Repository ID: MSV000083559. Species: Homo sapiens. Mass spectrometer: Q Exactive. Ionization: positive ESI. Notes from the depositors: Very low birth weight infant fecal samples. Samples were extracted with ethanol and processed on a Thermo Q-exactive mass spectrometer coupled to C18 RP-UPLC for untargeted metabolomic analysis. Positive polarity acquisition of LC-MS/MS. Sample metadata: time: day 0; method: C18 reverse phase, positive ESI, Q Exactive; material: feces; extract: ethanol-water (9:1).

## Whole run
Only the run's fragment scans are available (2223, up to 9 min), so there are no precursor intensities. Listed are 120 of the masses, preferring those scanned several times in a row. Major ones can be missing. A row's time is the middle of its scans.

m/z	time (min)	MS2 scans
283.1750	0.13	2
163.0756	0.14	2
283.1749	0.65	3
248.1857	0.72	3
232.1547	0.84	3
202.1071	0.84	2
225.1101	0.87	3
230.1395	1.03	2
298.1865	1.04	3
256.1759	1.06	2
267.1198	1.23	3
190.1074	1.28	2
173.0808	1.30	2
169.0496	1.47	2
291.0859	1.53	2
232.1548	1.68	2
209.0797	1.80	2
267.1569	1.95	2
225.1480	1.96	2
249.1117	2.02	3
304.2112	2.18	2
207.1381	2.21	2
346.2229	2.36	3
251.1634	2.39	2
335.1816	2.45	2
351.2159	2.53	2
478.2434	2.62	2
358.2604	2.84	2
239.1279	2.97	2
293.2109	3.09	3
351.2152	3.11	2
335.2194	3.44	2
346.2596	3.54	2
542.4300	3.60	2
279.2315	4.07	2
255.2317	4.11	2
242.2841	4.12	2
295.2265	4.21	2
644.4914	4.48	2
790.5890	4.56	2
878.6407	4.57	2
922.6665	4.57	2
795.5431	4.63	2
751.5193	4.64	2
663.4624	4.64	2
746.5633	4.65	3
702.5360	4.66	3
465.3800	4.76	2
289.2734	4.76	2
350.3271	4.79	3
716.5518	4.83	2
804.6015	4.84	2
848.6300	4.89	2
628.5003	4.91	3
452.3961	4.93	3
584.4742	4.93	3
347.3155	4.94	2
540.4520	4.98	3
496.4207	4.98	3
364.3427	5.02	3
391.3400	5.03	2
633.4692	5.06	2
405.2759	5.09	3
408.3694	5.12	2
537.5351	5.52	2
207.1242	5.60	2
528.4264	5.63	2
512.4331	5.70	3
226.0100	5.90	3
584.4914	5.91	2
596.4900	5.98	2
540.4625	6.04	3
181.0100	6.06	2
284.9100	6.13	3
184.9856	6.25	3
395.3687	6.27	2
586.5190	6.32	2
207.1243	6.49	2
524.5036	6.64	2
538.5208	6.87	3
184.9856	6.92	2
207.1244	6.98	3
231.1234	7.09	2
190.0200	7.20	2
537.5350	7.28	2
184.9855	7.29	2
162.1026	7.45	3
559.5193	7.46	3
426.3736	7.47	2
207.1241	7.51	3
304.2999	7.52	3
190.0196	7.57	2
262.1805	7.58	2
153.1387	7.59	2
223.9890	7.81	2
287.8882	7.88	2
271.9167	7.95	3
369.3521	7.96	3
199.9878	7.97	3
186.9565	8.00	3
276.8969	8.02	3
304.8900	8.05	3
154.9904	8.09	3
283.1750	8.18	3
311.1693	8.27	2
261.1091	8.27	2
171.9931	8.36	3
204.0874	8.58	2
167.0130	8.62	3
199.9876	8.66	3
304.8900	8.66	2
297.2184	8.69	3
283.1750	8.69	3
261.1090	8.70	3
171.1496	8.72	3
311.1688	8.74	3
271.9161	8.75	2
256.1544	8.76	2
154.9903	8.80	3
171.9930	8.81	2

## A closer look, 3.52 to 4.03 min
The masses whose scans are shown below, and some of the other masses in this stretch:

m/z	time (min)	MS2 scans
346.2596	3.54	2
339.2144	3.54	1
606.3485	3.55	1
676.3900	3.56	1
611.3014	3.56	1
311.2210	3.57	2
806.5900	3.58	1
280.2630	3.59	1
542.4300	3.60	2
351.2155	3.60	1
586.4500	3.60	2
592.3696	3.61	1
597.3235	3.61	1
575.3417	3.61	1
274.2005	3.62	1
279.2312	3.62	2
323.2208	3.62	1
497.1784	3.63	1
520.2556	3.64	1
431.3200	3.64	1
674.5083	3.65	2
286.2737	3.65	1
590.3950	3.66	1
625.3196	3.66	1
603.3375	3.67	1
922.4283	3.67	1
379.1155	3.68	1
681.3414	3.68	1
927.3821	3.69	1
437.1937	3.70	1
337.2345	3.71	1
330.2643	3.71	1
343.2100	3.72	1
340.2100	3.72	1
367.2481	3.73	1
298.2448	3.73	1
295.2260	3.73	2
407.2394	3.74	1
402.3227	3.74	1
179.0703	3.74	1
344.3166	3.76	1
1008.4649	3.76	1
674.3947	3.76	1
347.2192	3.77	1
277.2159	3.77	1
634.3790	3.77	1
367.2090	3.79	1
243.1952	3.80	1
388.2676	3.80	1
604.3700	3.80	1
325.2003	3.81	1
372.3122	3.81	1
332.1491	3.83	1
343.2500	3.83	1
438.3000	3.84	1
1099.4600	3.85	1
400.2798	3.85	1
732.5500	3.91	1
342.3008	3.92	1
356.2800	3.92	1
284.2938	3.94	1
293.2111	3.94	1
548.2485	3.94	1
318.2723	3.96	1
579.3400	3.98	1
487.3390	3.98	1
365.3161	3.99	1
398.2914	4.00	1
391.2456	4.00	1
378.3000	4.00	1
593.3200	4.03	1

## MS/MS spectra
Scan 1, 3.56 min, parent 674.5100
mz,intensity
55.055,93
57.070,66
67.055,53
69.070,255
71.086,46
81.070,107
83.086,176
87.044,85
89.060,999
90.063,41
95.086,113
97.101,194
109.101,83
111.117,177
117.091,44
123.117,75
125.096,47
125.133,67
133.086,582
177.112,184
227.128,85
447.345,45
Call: [M+NH4]+ of C33H68O12; a weak lead is CCCCCCCCCCCOCCOCCOCCOCCOCCOCCOCCOCCOCCOCCOCCO or something close to it. Confidence 0.52.
Peak formulas, by exact mass: m/z 55.055 C4H7+ | m/z 57.070 C4H9+ | m/z 67.055 C5H7+ | m/z 69.070 C5H9+ | m/z 71.086 C5H11+ | m/z 81.070 C6H9+ | m/z 83.086 C6H11+ | m/z 87.044 C4H7O2+ | m/z 89.060 C4H9O2+ | m/z 95.086 C7H11+ | m/z 97.101 C7H13+ | m/z 109.101 C8H13+ | m/z 111.117 C8H15+ | m/z 117.091 C6H13O2+ | m/z 123.117 C9H15+ | m/z 125.096 C8H13O+ | m/z 125.133 C9H17+ | m/z 133.086 C6H13O3+ | m/z 177.112 C8H17O4+ | m/z 227.128 C12H19O4+

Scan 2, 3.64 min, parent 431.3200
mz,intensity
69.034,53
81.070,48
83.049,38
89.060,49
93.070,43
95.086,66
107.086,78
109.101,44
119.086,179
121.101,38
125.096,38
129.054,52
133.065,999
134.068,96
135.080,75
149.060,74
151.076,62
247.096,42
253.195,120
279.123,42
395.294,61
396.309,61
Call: Low-mass fragments fit 119.086 C9H11+, 107.086 C8H11+, 95.086 C7H11+. Formula: undetermined. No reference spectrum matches.

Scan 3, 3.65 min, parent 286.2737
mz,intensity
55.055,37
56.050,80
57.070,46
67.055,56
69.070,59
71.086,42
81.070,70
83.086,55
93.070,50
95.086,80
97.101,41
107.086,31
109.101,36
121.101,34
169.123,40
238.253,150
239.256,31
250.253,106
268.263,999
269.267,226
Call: Ion C17H36NO2+, likely [M+H]+ of C17H35NO2; structure open. Confidence 0.96. Class: Organooxygen compounds.
Peak formulas, by exact mass: m/z 56.050 C3H6N+ | m/z 57.070 C4H9+ | m/z 67.055 C5H7+ | m/z 69.070 C5H9+ | m/z 71.086 C5H11+ | m/z 81.070 C6H9+ | m/z 83.086 C6H11+ | m/z 93.070 C7H9+ | m/z 95.086 C7H11+ | m/z 97.101 C7H13+ | m/z 238.253 C16H32N+ | m/z 250.253 C17H32N+ | m/z 268.263 C17H34NO+

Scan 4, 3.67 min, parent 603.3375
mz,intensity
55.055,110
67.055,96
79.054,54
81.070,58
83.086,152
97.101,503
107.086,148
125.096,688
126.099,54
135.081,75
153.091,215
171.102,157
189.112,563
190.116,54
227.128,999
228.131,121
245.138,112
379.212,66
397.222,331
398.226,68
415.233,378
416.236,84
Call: Best ion formula, uncertain: C30H51O12+.
Peak formulas, by exact mass: m/z 55.055 C4H7+ | m/z 67.055 C5H7+ | m/z 79.054 C6H7+ | m/z 81.070 C6H9+ | m/z 83.086 C6H11+ | m/z 97.101 C7H13+ | m/z 107.086 C8H11+ | m/z 125.096 C8H13O+ | m/z 135.081 C9H11O+ | m/z 153.091 C9H13O2+ | m/z 171.102 C9H15O3+ | m/z 189.112 C9H17O4+ | m/z 227.128 C12H19O4+ | m/z 245.138 C12H21O5+ | m/z 379.212 C21H31O6+ | m/z 397.222 C21H33O7+ | m/z 415.233 C21H35O8+

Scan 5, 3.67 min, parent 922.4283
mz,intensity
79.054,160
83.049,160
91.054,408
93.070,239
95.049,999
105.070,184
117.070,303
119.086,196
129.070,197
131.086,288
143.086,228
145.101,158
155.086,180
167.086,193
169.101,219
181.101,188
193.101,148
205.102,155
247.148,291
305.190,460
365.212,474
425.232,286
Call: Low-mass fragments fit 169.101 C13H13+, 155.086 C12H11+, 145.101 C11H13+, 143.086 C11H11+, 131.086 C10H11+, 129.070 C10H9+, 119.086 C9H11+, 117.070 C9H9+, 105.070 C8H9+, 93.070 C7H9+, 91.054 C7H7+, 79.054 C6H7+. Formula: undetermined. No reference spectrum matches.

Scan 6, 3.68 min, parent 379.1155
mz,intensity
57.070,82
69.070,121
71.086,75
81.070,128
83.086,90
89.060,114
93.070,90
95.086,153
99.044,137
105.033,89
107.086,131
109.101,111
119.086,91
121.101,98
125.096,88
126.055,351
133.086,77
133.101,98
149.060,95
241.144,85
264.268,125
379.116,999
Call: Ion C20H20NaO6+, likely [M+Na]+ of C20H20O6; structure open. Confidence 0.72.
Candidates for C20H20O6 [M+Na]+, with the chance of each: Pluviatilol, COc1cc(C2OCC3C(c4ccc5c(c4)OCO5)OCC23)ccc1O (0.14) | not listed (0.86)
Peak formulas, by exact mass: m/z 57.070 C4H9+ | m/z 69.070 C5H9+ | m/z 71.086 C5H11+ | m/z 81.070 C6H9+ | m/z 83.086 C6H11+ | m/z 89.060 C4H9O2+ | m/z 93.070 C7H9+ | m/z 95.086 C7H11+ | m/z 99.044 C5H7O2+ | m/z 105.033 C7H5O+ | m/z 107.086 C8H11+ | m/z 109.101 C8H13+ | m/z 119.086 C9H11+ | m/z 121.101 C9H13+ | m/z 125.096 C8H13O+ | m/z 133.086 C6H13O3+ | m/z 133.101 C10H13+ | m/z 149.060 C9H9O2+ | m/z 379.116 C20H20NaO6+ precursor

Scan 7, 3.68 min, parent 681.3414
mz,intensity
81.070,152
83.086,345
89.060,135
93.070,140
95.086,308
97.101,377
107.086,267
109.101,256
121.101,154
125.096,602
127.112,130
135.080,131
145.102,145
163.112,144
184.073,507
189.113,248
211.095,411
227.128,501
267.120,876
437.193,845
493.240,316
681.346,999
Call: Low-mass fragments fit 145.102 C11H13+, 121.101 C9H13+, 109.101 C8H13+, 107.086 C8H11+, 97.101 C7H13+, 95.086 C7H11+, 93.070 C7H9+, 89.060 C4H9O2+, 83.086 C6H11+, 81.070 C6H9+. Formula: undetermined. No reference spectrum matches.

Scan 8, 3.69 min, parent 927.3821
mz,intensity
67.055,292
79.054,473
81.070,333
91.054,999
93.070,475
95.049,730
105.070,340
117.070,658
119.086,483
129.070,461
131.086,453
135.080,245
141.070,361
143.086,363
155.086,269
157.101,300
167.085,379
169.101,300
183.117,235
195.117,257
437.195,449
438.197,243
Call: Low-mass fragments fit 169.101 C13H13+, 157.101 C12H13+, 155.086 C12H11+, 143.086 C11H11+, 141.070 C11H9+, 131.086 C10H11+, 129.070 C10H9+, 119.086 C9H11+, 117.070 C9H9+, 105.070 C8H9+, 93.070 C7H9+, 91.054 C7H7+, 81.070 C6H9+, 79.054 C6H7+, 67.055 C5H7+. Formula: undetermined. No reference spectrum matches.

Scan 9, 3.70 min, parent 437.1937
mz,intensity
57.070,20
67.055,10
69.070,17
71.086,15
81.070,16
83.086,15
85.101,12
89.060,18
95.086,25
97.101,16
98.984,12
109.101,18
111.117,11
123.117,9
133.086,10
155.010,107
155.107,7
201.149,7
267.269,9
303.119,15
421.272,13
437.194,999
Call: Best ion formula, uncertain: C24H30NaO6+. Confidence 0.80.
Peak formulas, by exact mass: m/z 57.070 C4H9+ | m/z 67.055 C5H7+ | m/z 69.070 C5H9+ | m/z 71.086 C5H11+ | m/z 81.070 C6H9+ | m/z 83.086 C6H11+ | m/z 85.101 C6H13+ | m/z 95.086 C7H11+ | m/z 97.101 C7H13+ | m/z 109.101 C8H13+ | m/z 111.117 C8H15+ | m/z 123.117 C9H15+ | m/z 155.107 C9H15O2+ | m/z 201.149 C11H21O3+ | m/z 303.119 C15H20NaO5+ | m/z 437.194 C24H30NaO6+ precursor

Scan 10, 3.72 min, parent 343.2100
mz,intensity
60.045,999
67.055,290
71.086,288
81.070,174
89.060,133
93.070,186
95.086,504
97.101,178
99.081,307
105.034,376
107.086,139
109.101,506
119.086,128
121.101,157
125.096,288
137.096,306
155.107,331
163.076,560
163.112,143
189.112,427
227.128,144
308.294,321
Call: Best ion formula, uncertain: C18H31O6+. Confidence 0.53.
Peak formulas, by exact mass: m/z 67.055 C5H7+ | m/z 71.086 C5H11+ | m/z 81.070 C6H9+ | m/z 89.060 C4H9O2+ | m/z 93.070 C7H9+ | m/z 95.086 C7H11+ | m/z 97.101 C7H13+ | m/z 99.081 C6H11O+ | m/z 105.034 C7H5O+ | m/z 107.086 C8H11+ | m/z 109.101 C8H13+ | m/z 119.086 C9H11+ | m/z 121.101 C9H13+ | m/z 125.096 C8H13O+ | m/z 137.096 C9H13O+ | m/z 155.107 C9H15O2+ | m/z 163.076 C10H11O2+ | m/z 163.112 C11H15O+ | m/z 189.112 C9H17O4+ | m/z 227.128 C12H19O4+

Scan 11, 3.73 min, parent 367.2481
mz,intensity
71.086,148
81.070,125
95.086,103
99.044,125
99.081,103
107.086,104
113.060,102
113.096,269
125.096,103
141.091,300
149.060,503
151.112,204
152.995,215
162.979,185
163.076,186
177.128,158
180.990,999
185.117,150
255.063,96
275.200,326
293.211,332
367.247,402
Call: Ion C21H35O5+, likely [M+H]+ of C21H34O5; structure open. A better scan would help confirm this. Confidence 0.78.
Peak formulas, by exact mass: m/z 71.086 C5H11+ | m/z 81.070 C6H9+ | m/z 95.086 C7H11+ | m/z 99.044 C5H7O2+ | m/z 99.081 C6H11O+ | m/z 107.086 C8H11+ | m/z 113.060 C6H9O2+ | m/z 113.096 C7H13O+ | m/z 125.096 C8H13O+ | m/z 141.091 C8H13O2+ | m/z 149.060 C9H9O2+ | m/z 151.112 C10H15O+ | m/z 163.076 C10H11O2+ | m/z 177.128 C12H17O+ | m/z 185.117 C10H17O3+ | m/z 275.200 C18H27O2+ | m/z 293.211 C18H29O3+ | m/z 367.247 C21H35O5+ precursor

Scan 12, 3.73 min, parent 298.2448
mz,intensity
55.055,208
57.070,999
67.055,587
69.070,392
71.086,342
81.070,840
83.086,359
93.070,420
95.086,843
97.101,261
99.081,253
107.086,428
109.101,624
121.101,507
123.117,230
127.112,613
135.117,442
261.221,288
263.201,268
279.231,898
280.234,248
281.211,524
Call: Low-mass fragments fit 97.101 C7H13+, 95.086 C7H11+, 93.070 C7H9+, 83.086 C6H11+, 81.070 C6H9+, 71.086 C5H11+, 69.070 C5H9+, 67.055 C5H7+, 57.070 C4H9+, 55.055 C4H7+. Formula: undetermined. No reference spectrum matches.

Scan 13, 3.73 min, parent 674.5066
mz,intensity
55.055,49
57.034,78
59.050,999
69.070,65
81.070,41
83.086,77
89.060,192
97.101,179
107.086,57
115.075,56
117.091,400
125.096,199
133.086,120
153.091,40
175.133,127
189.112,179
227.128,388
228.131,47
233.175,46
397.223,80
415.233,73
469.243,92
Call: [M+NH4]+ of C33H68O12, probably PPG (11), CC(O)COC(C)COC(C)COC(C)COC(C)COC(C)COC(C)COC(C)COC(C)COC(C)COC(C)CO. Confidence 0.88.
Candidates for C33H68O12 [M+NH4]+, with the chance of each: PPG (11), CC(O)COC(C)COC(C)COC(C)COC(C)COC(C)COC(C)COC(C)COC(C)COC(C)COC(C)CO (0.88) | not listed (0.12)
Peak formulas, by exact mass: m/z 55.055 C4H7+ | m/z 57.034 C3H5O+ | m/z 59.050 C3H7O+ | m/z 69.070 C5H9+ | m/z 81.070 C6H9+ | m/z 83.086 C6H11+ | m/z 89.060 C4H9O2+ | m/z 97.101 C7H13+ | m/z 107.086 C8H11+ | m/z 115.075 C6H11O2+ | m/z 117.091 C6H13O2+ | m/z 125.096 C8H13O+ | m/z 133.086 C6H13O3+ | m/z 153.091 C9H13O2+ | m/z 175.133 C9H19O3+ | m/z 189.112 C9H17O4+ | m/z 227.128 C12H19O4+ | m/z 233.175 C12H25O4+

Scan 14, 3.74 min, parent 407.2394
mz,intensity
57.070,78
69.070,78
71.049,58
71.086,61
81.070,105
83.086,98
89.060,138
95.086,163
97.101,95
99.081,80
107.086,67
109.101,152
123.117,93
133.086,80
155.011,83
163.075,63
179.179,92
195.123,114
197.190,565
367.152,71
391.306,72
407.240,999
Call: Best ion formula, uncertain: C21H36NaO6+. Confidence 0.64.
Peak formulas, by exact mass: m/z 57.070 C4H9+ | m/z 69.070 C5H9+ | m/z 71.049 C4H7O+ | m/z 71.086 C5H11+ | m/z 81.070 C6H9+ | m/z 83.086 C6H11+ | m/z 95.086 C7H11+ | m/z 97.101 C7H13+ | m/z 99.081 C6H11O+ | m/z 107.086 C8H11+ | m/z 109.101 C8H13+ | m/z 123.117 C9H15+ | m/z 163.075 C10H11O2+ | m/z 179.179 C13H23+ | m/z 195.123 C8H19O5+ | m/z 197.190 C13H25O+ | m/z 407.240 C21H36NaO6+ precursor

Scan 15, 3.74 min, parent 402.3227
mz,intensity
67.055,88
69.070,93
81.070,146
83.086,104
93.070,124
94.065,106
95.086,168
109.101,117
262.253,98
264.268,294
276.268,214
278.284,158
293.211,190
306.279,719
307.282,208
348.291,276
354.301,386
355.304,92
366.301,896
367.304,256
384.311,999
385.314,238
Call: Best ion formula, uncertain: C22H44NO5+. Confidence 0.83.
Peak formulas, by exact mass: m/z 67.055 C5H7+ | m/z 69.070 C5H9+ | m/z 81.070 C6H9+ | m/z 83.086 C6H11+ | m/z 93.070 C7H9+ | m/z 94.065 C6H8N+ | m/z 95.086 C7H11+ | m/z 109.101 C8H13+ | m/z 264.268 C18H34N+ | m/z 276.268 C19H34N+ | m/z 278.284 C19H36N+ | m/z 306.279 C20H36NO+ | m/z 348.291 C22H38NO2+ | m/z 354.301 C21H40NO3+ | m/z 366.301 C22H40NO3+ | m/z 384.311 C22H42NO4+

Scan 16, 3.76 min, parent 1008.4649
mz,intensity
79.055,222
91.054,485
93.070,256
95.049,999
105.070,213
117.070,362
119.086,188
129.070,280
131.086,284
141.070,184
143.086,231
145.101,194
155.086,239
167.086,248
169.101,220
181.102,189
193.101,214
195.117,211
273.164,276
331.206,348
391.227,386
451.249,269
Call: Low-mass fragments fit 169.101 C13H13+, 155.086 C12H11+, 145.101 C11H13+, 143.086 C11H11+, 141.070 C11H9+, 131.086 C10H11+, 129.070 C10H9+, 119.086 C9H11+, 117.070 C9H9+, 105.070 C8H9+, 93.070 C7H9+, 91.054 C7H7+, 79.055 C6H7+. Formula: undetermined. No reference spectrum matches.

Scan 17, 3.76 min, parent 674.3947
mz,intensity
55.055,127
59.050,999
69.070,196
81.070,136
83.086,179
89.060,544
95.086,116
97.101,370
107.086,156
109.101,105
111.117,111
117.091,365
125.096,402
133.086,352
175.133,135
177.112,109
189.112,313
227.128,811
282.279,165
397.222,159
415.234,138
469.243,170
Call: Low-mass fragments fit 111.117 C8H15+, 109.101 C8H13+, 107.086 C8H11+, 97.101 C7H13+, 95.086 C7H11+, 89.060 C4H9O2+, 83.086 C6H11+, 81.070 C6H9+, 69.070 C5H9+, 59.050 C3H7O+, 55.055 C4H7+. Formula: undetermined. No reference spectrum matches.

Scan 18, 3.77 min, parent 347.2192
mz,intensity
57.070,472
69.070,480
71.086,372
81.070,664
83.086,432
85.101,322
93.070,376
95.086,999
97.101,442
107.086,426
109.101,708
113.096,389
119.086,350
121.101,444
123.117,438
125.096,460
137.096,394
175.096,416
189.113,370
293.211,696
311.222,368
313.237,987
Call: Ion C19H32NaO4+, likely [M+Na]+ of C19H32O4; structure open. A better scan would help confirm this. Confidence 0.75.
Peak formulas, by exact mass: m/z 57.070 C4H9+ | m/z 69.070 C5H9+ | m/z 71.086 C5H11+ | m/z 81.070 C6H9+ | m/z 83.086 C6H11+ | m/z 85.101 C6H13+ | m/z 93.070 C7H9+ | m/z 95.086 C7H11+ | m/z 97.101 C7H13+ | m/z 107.086 C8H11+ | m/z 109.101 C8H13+ | m/z 113.096 C7H13O+ | m/z 119.086 C9H11+ | m/z 121.101 C9H13+ | m/z 123.117 C9H15+ | m/z 125.096 C8H13O+ | m/z 137.096 C9H13O+ | m/z 175.096 C8H15O4+ | m/z 189.113 C9H17O4+

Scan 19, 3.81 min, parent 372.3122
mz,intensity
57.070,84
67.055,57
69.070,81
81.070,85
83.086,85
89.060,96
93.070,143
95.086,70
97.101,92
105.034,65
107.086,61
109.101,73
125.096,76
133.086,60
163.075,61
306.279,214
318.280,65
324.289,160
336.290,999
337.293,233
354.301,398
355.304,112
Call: Best ion formula, uncertain: C21H42NO4+. Confidence 0.69.
Peak formulas, by exact mass: m/z 57.070 C4H9+ | m/z 67.055 C5H7+ | m/z 69.070 C5H9+ | m/z 81.070 C6H9+ | m/z 83.086 C6H11+ | m/z 93.070 C7H9+ | m/z 95.086 C7H11+ | m/z 97.101 C7H13+ | m/z 105.034 C7H5O+ | m/z 107.086 C8H11+ | m/z 109.101 C8H13+ | m/z 125.096 C8H13O+ | m/z 163.075 C10H11O2+ | m/z 306.279 C20H36NO+ | m/z 318.280 C21H36NO+ | m/z 324.289 C20H38NO2+ | m/z 336.290 C21H38NO2+ | m/z 354.301 C21H40NO3+

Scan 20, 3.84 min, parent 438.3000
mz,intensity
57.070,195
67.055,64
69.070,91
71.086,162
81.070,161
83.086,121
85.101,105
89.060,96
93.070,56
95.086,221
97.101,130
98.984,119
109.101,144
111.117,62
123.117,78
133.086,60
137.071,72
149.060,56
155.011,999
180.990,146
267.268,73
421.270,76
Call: Ion formula C21H45NO6P+; adduct and structure open. Confidence 0.99.
Candidates for C21H41O6P [M+NH4]+, with the chance of each: CPA(18:0/0:0), CCCCCCCCCCCCCCCCCC(=O)OCC1COP(=O)(O)O1 (0.45) | CCCCCCCC=CCCCCCCCCC1OCC(COP(=O)(O)O)O1 (0.03) | not listed (0.52)
Peak formulas, by exact mass: m/z 57.070 C4H9+ | m/z 67.055 C5H7+ | m/z 69.070 C5H9+ | m/z 71.086 C5H11+ | m/z 81.070 C6H9+ | m/z 83.086 C6H11+ | m/z 85.101 C6H13+ | m/z 93.070 C7H9+ | m/z 95.086 C7H11+ | m/z 97.101 C7H13+ | m/z 98.984 H4O4P+ | m/z 109.101 C8H13+ | m/z 111.117 C8H15+ | m/z 123.117 C9H15+ | m/z 149.060 C9H9O2+ | m/z 155.011 C3H8O5P+ | m/z 180.990 C4H6O6P+ | m/z 267.268 C18H35O+ | m/z 421.270 C21H42O6P+

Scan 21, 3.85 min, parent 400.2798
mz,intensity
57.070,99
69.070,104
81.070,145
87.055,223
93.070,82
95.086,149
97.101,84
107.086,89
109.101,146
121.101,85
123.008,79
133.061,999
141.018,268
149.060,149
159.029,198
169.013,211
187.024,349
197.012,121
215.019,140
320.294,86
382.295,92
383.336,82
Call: Ion C20H38N3O5+, likely [M+H]+ of C20H37N3O5; structure open. Confidence 0.92. Class: Carboxylic acids and derivatives.
Candidates for C20H37N3O5 [M+H]+, with the chance of each: CCCCCCCCCCCCCC(=O)NCC(=O)NC(CC(N)=O)C(=O)O (0.44) | not listed (0.56)
Peak formulas, by exact mass: m/z 57.070 C4H9+ | m/z 69.070 C5H9+ | m/z 81.070 C6H9+ | m/z 87.055 C3H7N2O+ | m/z 93.070 C7H9+ | m/z 95.086 C7H11+ | m/z 97.101 C7H13+ | m/z 107.086 C8H11+ | m/z 109.101 C8H13+ | m/z 121.101 C9H13+ | m/z 133.061 C4H9N2O3+ | m/z 141.018 C6H5O4+ | m/z 149.060 C9H9O2+ | m/z 159.029 C6H7O5+ | m/z 169.013 C7H5O5+

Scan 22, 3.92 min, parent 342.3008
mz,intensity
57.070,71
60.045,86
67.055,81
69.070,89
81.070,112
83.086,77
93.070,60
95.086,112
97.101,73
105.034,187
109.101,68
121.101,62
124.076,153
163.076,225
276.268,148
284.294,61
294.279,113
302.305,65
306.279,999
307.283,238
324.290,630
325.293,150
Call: Ion C20H40NO3+, likely [M+H]+ of C20H39NO3; structure open. Confidence 0.95.
Peak formulas, by exact mass: m/z 57.070 C4H9+ | m/z 60.045 C2H6NO+ | m/z 67.055 C5H7+ | m/z 69.070 C5H9+ | m/z 81.070 C6H9+ | m/z 83.086 C6H11+ | m/z 93.070 C7H9+ | m/z 95.086 C7H11+ | m/z 97.101 C7H13+ | m/z 105.034 C7H5O+ | m/z 109.101 C8H13+ | m/z 121.101 C9H13+ | m/z 124.076 C7H10NO+ | m/z 276.268 C19H34N+ | m/z 284.294 C18H38NO+ | m/z 294.279 C19H36NO+ | m/z 306.279 C20H36NO+ | m/z 324.290 C20H38NO2+

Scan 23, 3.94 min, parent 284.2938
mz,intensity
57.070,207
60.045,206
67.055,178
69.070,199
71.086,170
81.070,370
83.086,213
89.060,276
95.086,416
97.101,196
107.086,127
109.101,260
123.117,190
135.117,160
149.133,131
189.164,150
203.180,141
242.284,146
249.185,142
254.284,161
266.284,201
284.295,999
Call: Ion C18H38NO+, likely [M+H]+ of C18H37NO; structure open. Confidence 0.84.
Candidates for C18H37NO [M+H]+, with the chance of each: 2-(hexadecylamino)acetaldehyde, CCCCCCCCCCCCCCCCNCC=O (0.21) | not listed (0.79)
Peak formulas, by exact mass: m/z 57.070 C4H9+ | m/z 60.045 C2H6NO+ | m/z 67.055 C5H7+ | m/z 69.070 C5H9+ | m/z 71.086 C5H11+ | m/z 81.070 C6H9+ | m/z 83.086 C6H11+ | m/z 95.086 C7H11+ | m/z 97.101 C7H13+ | m/z 107.086 C8H11+ | m/z 109.101 C8H13+ | m/z 123.117 C9H15+ | m/z 135.117 C10H15+ | m/z 149.133 C11H17+ | m/z 242.284 C16H36N+ | m/z 254.284 C17H36N+ | m/z 266.284 C18H36N+ | m/z 284.295 C18H38NO+ precursor

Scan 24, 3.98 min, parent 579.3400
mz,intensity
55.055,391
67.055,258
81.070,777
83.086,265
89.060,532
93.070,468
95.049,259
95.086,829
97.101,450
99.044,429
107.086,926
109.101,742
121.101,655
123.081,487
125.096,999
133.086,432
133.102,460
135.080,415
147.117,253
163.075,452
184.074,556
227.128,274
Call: Low-mass fragments fit 147.117 C11H15+, 133.102 C10H13+, 121.101 C9H13+, 109.101 C8H13+, 107.086 C8H11+, 97.101 C7H13+, 95.086 C7H11+, 93.070 C7H9+, 89.060 C4H9O2+, 83.086 C6H11+, 81.070 C6H9+, 67.055 C5H7+, 55.055 C4H7+. Candidate ion formulas, none certain: C28H51O12+, score 0.21. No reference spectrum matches.

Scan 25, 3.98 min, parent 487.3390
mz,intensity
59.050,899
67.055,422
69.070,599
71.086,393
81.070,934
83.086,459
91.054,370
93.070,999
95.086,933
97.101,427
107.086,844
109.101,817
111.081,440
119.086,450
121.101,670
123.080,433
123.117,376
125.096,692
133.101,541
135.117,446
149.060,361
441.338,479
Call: Ion formula C30H47O5+; adduct and structure open. Confidence 0.96.
Peak formulas, by exact mass: m/z 59.050 C3H7O+ | m/z 67.055 C5H7+ | m/z 69.070 C5H9+ | m/z 71.086 C5H11+ | m/z 81.070 C6H9+ | m/z 83.086 C6H11+ | m/z 91.054 C7H7+ | m/z 93.070 C7H9+ | m/z 95.086 C7H11+ | m/z 97.101 C7H13+ | m/z 107.086 C8H11+ | m/z 109.101 C8H13+ | m/z 111.081 C7H11O+ | m/z 119.086 C9H11+ | m/z 121.101 C9H13+ | m/z 123.080 C8H11O+ | m/z 123.117 C9H15+ | m/z 125.096 C8H13O+ | m/z 133.101 C10H13+ | m/z 135.117 C10H15+ | m/z 149.060 C9H9O2+ | m/z 441.338 C29H45O3+

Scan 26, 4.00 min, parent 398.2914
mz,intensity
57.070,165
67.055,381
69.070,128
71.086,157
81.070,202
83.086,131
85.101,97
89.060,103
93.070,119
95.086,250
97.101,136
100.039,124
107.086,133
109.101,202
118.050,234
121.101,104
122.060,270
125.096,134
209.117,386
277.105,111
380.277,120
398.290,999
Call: Ion formula C22H40NO5+; adduct and structure open. Confidence 0.99.
Peak formulas, by exact mass: m/z 57.070 C4H9+ | m/z 67.055 C5H7+ | m/z 69.070 C5H9+ | m/z 71.086 C5H11+ | m/z 81.070 C6H9+ | m/z 83.086 C6H11+ | m/z 85.101 C6H13+ | m/z 93.070 C7H9+ | m/z 95.086 C7H11+ | m/z 97.101 C7H13+ | m/z 107.086 C8H11+ | m/z 109.101 C8H13+ | m/z 121.101 C9H13+ | m/z 125.096 C8H13O+ | m/z 209.117 C12H17O3+ | m/z 398.290 C22H40NO5+ precursor

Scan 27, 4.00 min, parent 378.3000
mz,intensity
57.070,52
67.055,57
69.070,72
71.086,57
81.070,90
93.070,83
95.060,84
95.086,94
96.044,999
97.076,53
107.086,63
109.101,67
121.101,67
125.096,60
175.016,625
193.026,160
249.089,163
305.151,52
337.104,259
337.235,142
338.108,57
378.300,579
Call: Best ion formula, uncertain: C23H40NO3+.

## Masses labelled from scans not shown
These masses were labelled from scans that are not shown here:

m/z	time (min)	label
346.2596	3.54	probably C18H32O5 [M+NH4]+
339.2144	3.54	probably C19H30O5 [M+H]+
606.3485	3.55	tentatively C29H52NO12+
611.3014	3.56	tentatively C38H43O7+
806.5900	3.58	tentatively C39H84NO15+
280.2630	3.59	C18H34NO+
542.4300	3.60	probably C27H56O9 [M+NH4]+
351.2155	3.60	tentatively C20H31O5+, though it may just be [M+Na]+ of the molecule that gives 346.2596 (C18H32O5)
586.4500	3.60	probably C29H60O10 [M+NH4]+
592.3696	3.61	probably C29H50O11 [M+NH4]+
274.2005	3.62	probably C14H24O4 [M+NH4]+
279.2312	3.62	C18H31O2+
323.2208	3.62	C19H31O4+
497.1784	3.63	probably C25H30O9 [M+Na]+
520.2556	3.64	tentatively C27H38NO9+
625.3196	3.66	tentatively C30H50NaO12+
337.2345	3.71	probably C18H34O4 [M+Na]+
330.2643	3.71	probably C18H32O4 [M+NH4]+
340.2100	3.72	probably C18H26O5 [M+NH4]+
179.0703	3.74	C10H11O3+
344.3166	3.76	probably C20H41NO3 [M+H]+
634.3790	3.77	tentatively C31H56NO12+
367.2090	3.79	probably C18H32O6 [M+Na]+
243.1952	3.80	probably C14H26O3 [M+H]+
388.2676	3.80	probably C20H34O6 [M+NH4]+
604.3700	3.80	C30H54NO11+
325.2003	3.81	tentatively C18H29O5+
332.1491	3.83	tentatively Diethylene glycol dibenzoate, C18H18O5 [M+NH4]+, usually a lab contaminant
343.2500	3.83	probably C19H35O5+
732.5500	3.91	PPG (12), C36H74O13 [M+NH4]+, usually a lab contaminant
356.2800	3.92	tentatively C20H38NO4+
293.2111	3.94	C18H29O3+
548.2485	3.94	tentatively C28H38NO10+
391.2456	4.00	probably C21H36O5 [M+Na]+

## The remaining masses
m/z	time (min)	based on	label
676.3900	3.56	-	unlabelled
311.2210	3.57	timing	probably [M+H-H2O]+ of the molecule that gives 346.2596 (C18H32O5)
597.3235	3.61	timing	probably [M+Na]+ of the molecule that gives 592.3696 (C29H50O11)
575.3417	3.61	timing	probably [M+H]+ of the molecule that gives 592.3696 (C29H50O11)
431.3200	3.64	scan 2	unlabelled
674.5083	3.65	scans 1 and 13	likely PPG (11), C33H68O12 [M+NH4]+, usually a lab contaminant
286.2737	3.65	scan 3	probably C17H35NO2 [M+H]+
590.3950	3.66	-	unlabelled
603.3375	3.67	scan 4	tentatively C30H51O12+
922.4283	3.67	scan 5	unlabelled
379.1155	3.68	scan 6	probably C20H20O6 [M+Na]+
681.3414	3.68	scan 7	unlabelled
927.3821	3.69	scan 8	unlabelled
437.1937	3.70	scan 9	tentatively C24H30NaO6+
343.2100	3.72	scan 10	tentatively C18H31O6+
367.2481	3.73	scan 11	probably C21H34O5 [M+H]+
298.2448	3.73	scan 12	unlabelled
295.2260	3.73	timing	probably [M+H-H2O]+ of the molecule that gives 330.2643 (C18H32O4)
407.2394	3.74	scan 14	tentatively C21H36NaO6+
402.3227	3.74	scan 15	tentatively C22H44NO5+
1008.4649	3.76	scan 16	unlabelled
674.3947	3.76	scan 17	unlabelled
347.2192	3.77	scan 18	probably C19H32O4 [M+Na]+
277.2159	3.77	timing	probably [M+H-2H2O]+ of the molecule that gives 330.2643 (C18H32O4)
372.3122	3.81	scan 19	tentatively C21H42NO4+
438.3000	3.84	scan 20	C21H45NO6P+
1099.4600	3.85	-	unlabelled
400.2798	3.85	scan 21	probably C20H37N3O5 [M+H]+
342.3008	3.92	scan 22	probably C20H39NO3 [M+H]+
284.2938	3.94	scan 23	probably C18H37NO [M+H]+
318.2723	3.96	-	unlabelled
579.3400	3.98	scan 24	unlabelled
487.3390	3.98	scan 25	C30H47O5+
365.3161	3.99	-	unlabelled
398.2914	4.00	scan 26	C22H40NO5+
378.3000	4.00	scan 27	tentatively C23H40NO3+
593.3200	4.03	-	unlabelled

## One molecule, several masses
- At 3.54 min, 2 masses probably come from one molecule, C18H32O5: 346.2596 [M+NH4]+ and 311.2210 [M+H-H2O]+.
- At 3.61 min, 3 masses probably come from one molecule, C29H50O11: 592.3696 [M+NH4]+, 575.3417 [M+H]+ and 597.3235 [M+Na]+.
- At 3.71 min, 3 masses probably come from one molecule, C18H32O4: 330.2643 [M+NH4]+, 295.2260 [M+H-H2O]+ and 277.2159 [M+H-2H2O]+.